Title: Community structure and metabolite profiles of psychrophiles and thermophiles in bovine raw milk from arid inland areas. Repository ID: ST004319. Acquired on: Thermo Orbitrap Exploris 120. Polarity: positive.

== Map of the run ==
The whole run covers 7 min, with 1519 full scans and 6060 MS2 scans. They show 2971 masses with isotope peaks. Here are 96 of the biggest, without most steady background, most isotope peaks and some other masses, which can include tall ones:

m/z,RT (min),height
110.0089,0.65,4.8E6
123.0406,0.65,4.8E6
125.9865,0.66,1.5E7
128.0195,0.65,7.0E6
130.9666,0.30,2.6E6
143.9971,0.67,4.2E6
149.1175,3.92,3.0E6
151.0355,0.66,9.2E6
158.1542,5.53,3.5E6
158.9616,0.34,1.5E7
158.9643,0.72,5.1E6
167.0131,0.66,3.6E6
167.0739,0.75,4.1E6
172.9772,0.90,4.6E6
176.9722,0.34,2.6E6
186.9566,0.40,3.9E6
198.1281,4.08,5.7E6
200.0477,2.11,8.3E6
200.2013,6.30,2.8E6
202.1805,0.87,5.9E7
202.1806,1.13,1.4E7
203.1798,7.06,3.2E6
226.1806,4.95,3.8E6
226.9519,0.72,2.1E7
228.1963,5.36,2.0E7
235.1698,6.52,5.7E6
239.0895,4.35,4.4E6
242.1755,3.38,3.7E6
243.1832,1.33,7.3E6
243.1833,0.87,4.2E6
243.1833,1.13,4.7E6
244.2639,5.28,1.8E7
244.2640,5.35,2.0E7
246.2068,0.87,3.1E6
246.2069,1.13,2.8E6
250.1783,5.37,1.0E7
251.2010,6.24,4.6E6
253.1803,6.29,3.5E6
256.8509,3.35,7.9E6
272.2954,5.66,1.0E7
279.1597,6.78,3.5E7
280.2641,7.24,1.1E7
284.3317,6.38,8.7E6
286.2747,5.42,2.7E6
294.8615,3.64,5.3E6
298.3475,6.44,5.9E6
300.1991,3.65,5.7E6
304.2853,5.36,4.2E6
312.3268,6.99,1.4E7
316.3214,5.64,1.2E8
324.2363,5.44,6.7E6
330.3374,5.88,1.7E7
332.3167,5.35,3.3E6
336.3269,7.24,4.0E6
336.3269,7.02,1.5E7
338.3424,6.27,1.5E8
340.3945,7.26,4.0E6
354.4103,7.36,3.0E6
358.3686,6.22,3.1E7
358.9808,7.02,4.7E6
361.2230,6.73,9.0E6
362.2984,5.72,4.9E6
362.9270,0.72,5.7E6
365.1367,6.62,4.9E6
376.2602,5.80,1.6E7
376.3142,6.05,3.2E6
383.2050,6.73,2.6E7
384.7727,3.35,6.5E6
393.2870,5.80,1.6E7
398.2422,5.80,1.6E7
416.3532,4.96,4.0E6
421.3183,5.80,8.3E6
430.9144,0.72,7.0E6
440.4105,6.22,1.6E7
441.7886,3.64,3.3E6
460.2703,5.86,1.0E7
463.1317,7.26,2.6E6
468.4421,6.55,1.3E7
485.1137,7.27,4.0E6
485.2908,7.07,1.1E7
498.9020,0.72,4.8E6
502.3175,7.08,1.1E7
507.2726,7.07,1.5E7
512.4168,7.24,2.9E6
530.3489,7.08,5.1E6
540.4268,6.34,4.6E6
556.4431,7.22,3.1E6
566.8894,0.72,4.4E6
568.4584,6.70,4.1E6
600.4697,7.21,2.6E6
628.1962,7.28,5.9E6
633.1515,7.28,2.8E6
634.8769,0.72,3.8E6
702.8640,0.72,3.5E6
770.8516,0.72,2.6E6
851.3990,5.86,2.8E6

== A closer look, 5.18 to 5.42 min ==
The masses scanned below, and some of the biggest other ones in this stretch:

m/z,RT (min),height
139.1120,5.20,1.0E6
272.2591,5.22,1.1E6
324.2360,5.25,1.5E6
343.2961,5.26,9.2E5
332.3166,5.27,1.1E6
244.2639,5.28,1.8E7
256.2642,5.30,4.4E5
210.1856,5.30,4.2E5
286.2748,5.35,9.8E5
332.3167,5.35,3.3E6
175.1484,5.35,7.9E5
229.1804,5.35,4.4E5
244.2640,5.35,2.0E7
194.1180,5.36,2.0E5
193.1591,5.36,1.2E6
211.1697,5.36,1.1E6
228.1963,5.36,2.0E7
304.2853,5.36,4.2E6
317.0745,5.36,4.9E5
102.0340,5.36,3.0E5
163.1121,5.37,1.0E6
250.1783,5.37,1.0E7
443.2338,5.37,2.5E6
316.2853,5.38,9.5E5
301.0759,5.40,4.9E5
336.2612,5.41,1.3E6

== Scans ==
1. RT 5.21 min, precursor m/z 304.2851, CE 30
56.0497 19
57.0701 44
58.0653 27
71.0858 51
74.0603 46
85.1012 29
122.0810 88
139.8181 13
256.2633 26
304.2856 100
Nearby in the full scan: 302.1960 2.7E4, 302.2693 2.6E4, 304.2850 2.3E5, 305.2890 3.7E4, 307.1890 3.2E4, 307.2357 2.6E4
The ion is C17H38NO3+.
Peak formulas, by exact mass: 56.0497 C3H6N+; 57.0701 C4H9+; 58.0653 C3H8N+; 71.0858 C5H11+; 74.0603 C3H8NO+; 85.1012 C6H13+; 122.0810 C4H12NO3+ (loss of C13H26); 256.2633 C16H34NO+ (loss of CH4O2); 304.2856 C17H38NO3+ (precursor)

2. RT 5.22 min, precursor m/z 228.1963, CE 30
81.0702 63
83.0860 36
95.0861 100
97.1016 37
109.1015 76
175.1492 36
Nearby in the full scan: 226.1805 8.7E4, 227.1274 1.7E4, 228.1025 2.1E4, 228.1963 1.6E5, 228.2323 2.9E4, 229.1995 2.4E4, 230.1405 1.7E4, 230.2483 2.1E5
The ion is C13H26NO2+.
Peak formulas, by exact mass: 81.0702 C6H9+ (loss of C7H17NO2); 83.0860 C6H11+ (loss of C7H15NO2); 95.0861 C7H11+ (loss of C6H15NO2); 97.1016 C7H13+ (loss of C6H13NO2); 109.1015 C8H13+ (loss of C5H13NO2); 175.1492 C13H19+ (loss of 2 H2O + NH3)

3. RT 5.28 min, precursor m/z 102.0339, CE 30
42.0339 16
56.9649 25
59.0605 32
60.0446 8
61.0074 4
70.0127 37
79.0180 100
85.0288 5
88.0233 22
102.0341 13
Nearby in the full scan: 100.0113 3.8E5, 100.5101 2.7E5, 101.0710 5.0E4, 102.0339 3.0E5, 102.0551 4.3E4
Not annotated.

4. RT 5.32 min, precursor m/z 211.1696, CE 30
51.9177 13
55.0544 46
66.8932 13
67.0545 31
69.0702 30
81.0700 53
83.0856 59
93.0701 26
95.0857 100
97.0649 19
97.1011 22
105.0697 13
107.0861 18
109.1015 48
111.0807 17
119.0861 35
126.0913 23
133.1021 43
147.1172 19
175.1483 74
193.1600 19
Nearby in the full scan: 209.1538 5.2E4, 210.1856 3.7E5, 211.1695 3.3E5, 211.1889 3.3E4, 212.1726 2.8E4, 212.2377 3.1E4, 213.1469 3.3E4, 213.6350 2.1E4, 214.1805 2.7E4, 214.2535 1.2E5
Probably FA 13:1;O, C13H24O3, as [M+H-H2O]+.
Peak formulas, by exact mass: 55.0544 C4H7+ (loss of C9H16O2); 67.0545 C5H7+ (loss of C8H16O2); 69.0702 C5H9+ (loss of C8H14O2); 81.0700 C6H9+ (loss of C7H14O2); 83.0856 C6H11+ (loss of C7H12O2); 93.0701 C7H9+ (loss of C6H14O2); 95.0857 C7H11+ (loss of C6H12O2); 97.0649 C6H9O+ (loss of C7H14O); 97.1011 C7H13+ (loss of C6H10O2); 105.0697 C8H9+; 107.0861 C8H11+ (loss of C5H12O2); 109.1015 C8H13+ (loss of C5H10O2); 111.0807 C7H11O+ (loss of C6H12O); 133.1021 C10H13+; 147.1172 C11H15+; 175.1483 C13H19+ (loss of 2 H2O); 193.1600 C13H21O+ (loss of H2O)

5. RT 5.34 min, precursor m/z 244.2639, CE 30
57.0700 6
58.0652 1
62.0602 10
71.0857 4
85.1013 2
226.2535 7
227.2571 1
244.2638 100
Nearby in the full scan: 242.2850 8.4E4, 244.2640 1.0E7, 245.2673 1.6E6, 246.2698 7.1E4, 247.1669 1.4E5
Ion C15H34NO+, likely [M+H]+ of C15H33NO; structure open.
Peak formulas, by exact mass: 57.0700 C4H9+ (loss of C11H25NO); 58.0652 C3H8N+ (loss of C12H26O); 62.0602 C2H8NO+ (loss of C13H26); 71.0857 C5H11+ (loss of C10H23NO); 85.1013 C6H13+ (loss of C9H21NO); 226.2535 C15H32N+ (loss of H2O); 244.2638 C15H34NO+ (precursor)

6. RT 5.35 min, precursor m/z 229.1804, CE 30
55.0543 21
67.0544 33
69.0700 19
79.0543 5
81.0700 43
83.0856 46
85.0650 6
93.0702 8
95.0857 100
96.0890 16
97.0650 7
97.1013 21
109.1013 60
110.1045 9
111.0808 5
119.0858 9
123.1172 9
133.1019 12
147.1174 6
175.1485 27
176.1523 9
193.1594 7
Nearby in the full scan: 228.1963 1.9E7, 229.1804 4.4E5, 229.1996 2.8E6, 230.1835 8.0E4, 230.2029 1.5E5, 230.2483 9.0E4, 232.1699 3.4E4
Elutes with scan 4, and together they fit one molecule, C13H24O3, as [M+H-H2O]+ there and [M+H]+ here. The ion is then C13H25O3+.
Structure candidates for C13H24O3 [M+H]+, most likely first: 12-keto tridecanoic acid, CC(=O)CCCCCCCCCCC(=O)O (0.15); other (0.85)
Peak formulas, by exact mass: 55.0543 C4H7+ (loss of C9H18O3); 67.0544 C5H7+ (loss of C8H18O3); 69.0700 C5H9+ (loss of C8H16O3); 79.0543 C6H7+; 81.0700 C6H9+ (loss of C7H16O3); 83.0856 C6H11+ (loss of C7H14O3); 85.0650 C5H9O+ (loss of C8H16O2); 93.0702 C7H9+; 95.0857 C7H11+ (loss of C6H14O3); 97.0650 C6H9O+ (loss of C7H16O2); 97.1013 C7H13+ (loss of C6H12O3); 109.1013 C8H13+ (loss of C5H12O3); 111.0808 C7H11O+ (loss of C6H14O2); 119.0858 C9H11+; 123.1172 C9H15+ (loss of C4H10O3); 133.1019 C10H13+; 147.1174 C11H15+; 175.1485 C13H19+ (loss of 3 H2O); 193.1594 C13H21O+ (loss of 2 H2O)

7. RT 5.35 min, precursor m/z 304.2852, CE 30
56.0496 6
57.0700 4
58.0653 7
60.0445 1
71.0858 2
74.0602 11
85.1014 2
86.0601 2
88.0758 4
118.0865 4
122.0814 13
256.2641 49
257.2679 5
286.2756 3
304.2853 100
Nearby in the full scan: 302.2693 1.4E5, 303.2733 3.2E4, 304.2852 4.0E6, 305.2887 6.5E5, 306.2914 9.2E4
The ion is C17H38NO3+. Class: Organonitrogen compounds.
Peak formulas, by exact mass: 56.0496 C3H6N+; 57.0700 C4H9+; 58.0653 C3H8N+; 71.0858 C5H11+; 74.0602 C3H8NO+; 86.0601 C4H8NO+; 88.0758 C4H10NO+; 118.0865 C5H12NO2+ (loss of C12H26O); 122.0814 C4H12NO3+ (loss of C13H26); 256.2641 C16H34NO+ (loss of CH4O2); 286.2756 C17H36NO2+ (loss of H2O); 304.2853 C17H38NO3+ (precursor)

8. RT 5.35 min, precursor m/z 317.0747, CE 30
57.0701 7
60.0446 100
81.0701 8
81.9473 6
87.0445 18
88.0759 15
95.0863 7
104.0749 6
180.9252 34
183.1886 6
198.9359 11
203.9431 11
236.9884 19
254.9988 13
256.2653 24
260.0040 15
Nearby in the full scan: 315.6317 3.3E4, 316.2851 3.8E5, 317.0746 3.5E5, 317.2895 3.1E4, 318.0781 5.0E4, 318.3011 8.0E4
Small ions: 88.0759 C4H10NO+, 87.0445 C4H7O2+, 81.0701 C6H9+, 60.0446 C2H6NO+, 57.0701 C4H9+. The spectrum may be mixed.

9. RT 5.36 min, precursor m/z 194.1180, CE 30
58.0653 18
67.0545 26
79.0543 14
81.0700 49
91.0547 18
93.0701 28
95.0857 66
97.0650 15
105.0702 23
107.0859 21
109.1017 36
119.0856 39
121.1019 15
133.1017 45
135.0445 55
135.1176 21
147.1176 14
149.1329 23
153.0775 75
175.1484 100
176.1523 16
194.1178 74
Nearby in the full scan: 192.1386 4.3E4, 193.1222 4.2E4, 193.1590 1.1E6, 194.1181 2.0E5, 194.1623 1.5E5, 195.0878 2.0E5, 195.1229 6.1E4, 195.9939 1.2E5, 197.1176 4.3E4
Precursor loses C3H9N to 135.0445, C2H5NO2 to 119.0856. Small ions: 153.0775 C6H9N4O+, 135.1176 C10H15+, 133.1017 C10H13+, 119.0856 C9H11+, 109.1017 C8H13+, 107.0859 C8H11+, 105.0702 C8H9+, 97.0650 C6H9O+, 95.0857 C7H11+, 93.0701 C7H9+, 91.0547 C7H7+, 81.0700 C6H9+, 79.0543 C6H7+, 67.0545 C5H7+, 58.0653 C3H8N+. Commonly read as 91.0547 (benzyl or tropylium), though other structures fit.

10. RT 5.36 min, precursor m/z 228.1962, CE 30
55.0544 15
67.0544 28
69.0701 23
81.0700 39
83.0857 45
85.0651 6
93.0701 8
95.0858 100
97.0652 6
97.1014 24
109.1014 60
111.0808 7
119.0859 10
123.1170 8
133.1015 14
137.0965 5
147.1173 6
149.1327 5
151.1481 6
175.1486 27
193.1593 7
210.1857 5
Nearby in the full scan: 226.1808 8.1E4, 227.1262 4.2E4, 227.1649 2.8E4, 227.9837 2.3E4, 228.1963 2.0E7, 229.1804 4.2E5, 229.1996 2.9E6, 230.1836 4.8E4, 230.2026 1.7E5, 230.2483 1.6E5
The ion is C13H26NO2+. Class: Fatty Acyls.
Peak formulas, by exact mass: 55.0544 C4H7+ (loss of C9H19NO2); 67.0544 C5H7+ (loss of C8H19NO2); 69.0701 C5H9+ (loss of C8H17NO2); 81.0700 C6H9+ (loss of C7H17NO2); 83.0857 C6H11+ (loss of C7H15NO2); 85.0651 C5H9O+ (loss of C8H17NO); 93.0701 C7H9+; 95.0858 C7H11+ (loss of C6H15NO2); 97.0652 C6H9O+ (loss of C7H17NO); 97.1014 C7H13+ (loss of C6H13NO2); 109.1014 C8H13+ (loss of C5H13NO2); 111.0808 C7H11O+ (loss of C6H15NO); 119.0859 C9H11+; 123.1170 C9H15+ (loss of C4H11NO2); 133.1015 C10H13+; 147.1173 C11H15+; 149.1327 C11H17+; 151.1481 C11H19+ (loss of C2H7NO2); 175.1486 C13H19+ (loss of 2 H2O + NH3); 193.1593 C13H21O+ (loss of H2O + NH3); 210.1857 C13H24NO+ (loss of H2O)

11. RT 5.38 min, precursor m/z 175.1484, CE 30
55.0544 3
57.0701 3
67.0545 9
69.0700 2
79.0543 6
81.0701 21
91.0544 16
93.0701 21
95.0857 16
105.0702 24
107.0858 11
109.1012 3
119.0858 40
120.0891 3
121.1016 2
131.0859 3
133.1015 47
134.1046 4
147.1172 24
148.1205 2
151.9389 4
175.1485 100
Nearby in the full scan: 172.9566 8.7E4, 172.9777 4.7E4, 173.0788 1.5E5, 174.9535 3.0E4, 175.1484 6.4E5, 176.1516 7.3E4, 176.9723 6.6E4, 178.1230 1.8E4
Elutes with scan 4, whose fragments include this mass, so it may be a piece formed before the scan. Without that clue: The ion is C13H19+. Possibly formed in the source.
Peak formulas, by exact mass: 55.0544 C4H7+ (loss of C9H12); 57.0701 C4H9+ (loss of C9H10); 67.0545 C5H7+ (loss of C8H12); 69.0700 C5H9+ (loss of C8H10); 79.0543 C6H7+ (loss of C7H12); 81.0701 C6H9+ (loss of C7H10); 91.0544 C7H7+ (loss of C6H12); 93.0701 C7H9+ (loss of C6H10); 95.0857 C7H11+ (loss of C6H8); 105.0702 C8H9+ (loss of C5H10); 107.0858 C8H11+ (loss of C5H8); 109.1012 C8H13+ (loss of C5H6); 119.0858 C9H11+ (loss of C4H8); 121.1016 C9H13+ (loss of C4H6); 131.0859 C10H11+ (loss of C3H8); 133.1015 C10H13+ (loss of C3H6); 147.1172 C11H15+ (loss of C2H4); 175.1485 C13H19+ (precursor)

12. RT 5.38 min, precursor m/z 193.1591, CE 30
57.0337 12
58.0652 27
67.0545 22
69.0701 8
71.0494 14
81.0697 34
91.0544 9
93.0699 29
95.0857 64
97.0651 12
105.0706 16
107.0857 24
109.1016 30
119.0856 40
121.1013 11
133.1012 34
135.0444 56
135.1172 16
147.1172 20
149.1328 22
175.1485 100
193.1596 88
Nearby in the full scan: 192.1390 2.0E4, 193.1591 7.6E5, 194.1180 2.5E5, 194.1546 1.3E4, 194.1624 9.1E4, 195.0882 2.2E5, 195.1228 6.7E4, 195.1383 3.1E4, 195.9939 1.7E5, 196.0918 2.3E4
Appears at about the same time as scan 4, and the two masses fit one molecule, C13H24O3, as [M+H-H2O]+ there and [M+H-2H2O]+ here. That would make the ion C13H21O+.
Peak formulas, by exact mass: 57.0337 C3H5O+ (loss of C10H16); 67.0545 C5H7+ (loss of C8H14O); 69.0701 C5H9+ (loss of C8H12O); 71.0494 C4H7O+ (loss of C9H14); 81.0697 C6H9+ (loss of C7H12O); 91.0544 C7H7+ (loss of C6H14O); 93.0699 C7H9+ (loss of C6H12O); 95.0857 C7H11+ (loss of C6H10O); 97.0651 C6H9O+ (loss of C7H12); 105.0706 C8H9+ (loss of C5H12O); 107.0857 C8H11+ (loss of C5H10O); 109.1016 C8H13+ (loss of C5H8O); 119.0856 C9H11+ (loss of C4H10O); 121.1013 C9H13+ (loss of C4H8O); 133.1012 C10H13+ (loss of C3H8O); 135.1172 C10H15+ (loss of C3H6O); 147.1172 C11H15+ (loss of C2H6O); 149.1328 C11H17+ (loss of C2H4O); 175.1485 C13H19+ (loss of H2O); 193.1596 C13H21O+ (precursor)

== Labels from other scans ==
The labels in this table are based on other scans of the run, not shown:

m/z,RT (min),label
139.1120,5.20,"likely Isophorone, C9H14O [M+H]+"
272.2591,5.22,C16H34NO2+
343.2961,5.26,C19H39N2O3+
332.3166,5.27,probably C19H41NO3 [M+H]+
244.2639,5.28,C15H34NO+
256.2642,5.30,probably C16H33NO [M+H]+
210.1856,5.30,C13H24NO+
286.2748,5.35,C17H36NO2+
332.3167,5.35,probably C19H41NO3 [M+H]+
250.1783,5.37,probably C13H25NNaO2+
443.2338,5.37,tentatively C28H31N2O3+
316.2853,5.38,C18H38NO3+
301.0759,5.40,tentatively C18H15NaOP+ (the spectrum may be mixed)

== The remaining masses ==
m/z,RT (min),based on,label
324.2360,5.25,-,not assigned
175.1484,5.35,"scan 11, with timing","C13H19+, probably an in-source fragment of the molecule that gives 211.1697 (likely FA 13:1;O)"
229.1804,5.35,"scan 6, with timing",probably [M+H]+ of the molecule that gives 211.1697 (likely FA 13:1;O)
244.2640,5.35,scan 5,probably C15H33NO [M+H]+
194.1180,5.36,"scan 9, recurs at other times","not assigned (perhaps background, or a peak's tail)"
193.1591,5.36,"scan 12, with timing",probably [M+H-2H2O]+ of the molecule that gives 211.1697 (likely FA 13:1;O)
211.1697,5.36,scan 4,"likely FA 13:1;O, C13H24O3 [M+H-H2O]+"
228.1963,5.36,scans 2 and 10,C13H26NO2+
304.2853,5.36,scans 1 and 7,C17H38NO3+
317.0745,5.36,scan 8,not assigned
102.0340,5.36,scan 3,not assigned
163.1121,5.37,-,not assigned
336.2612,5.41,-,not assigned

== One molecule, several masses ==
- At 5.36 min, 4 masses probably come from one molecule, likely FA 13:1;O (C13H24O3): 211.1697 [M+H-H2O]+, 229.1804 [M+H]+, 193.1591 [M+H-2H2O]+ and 175.1484 fragment.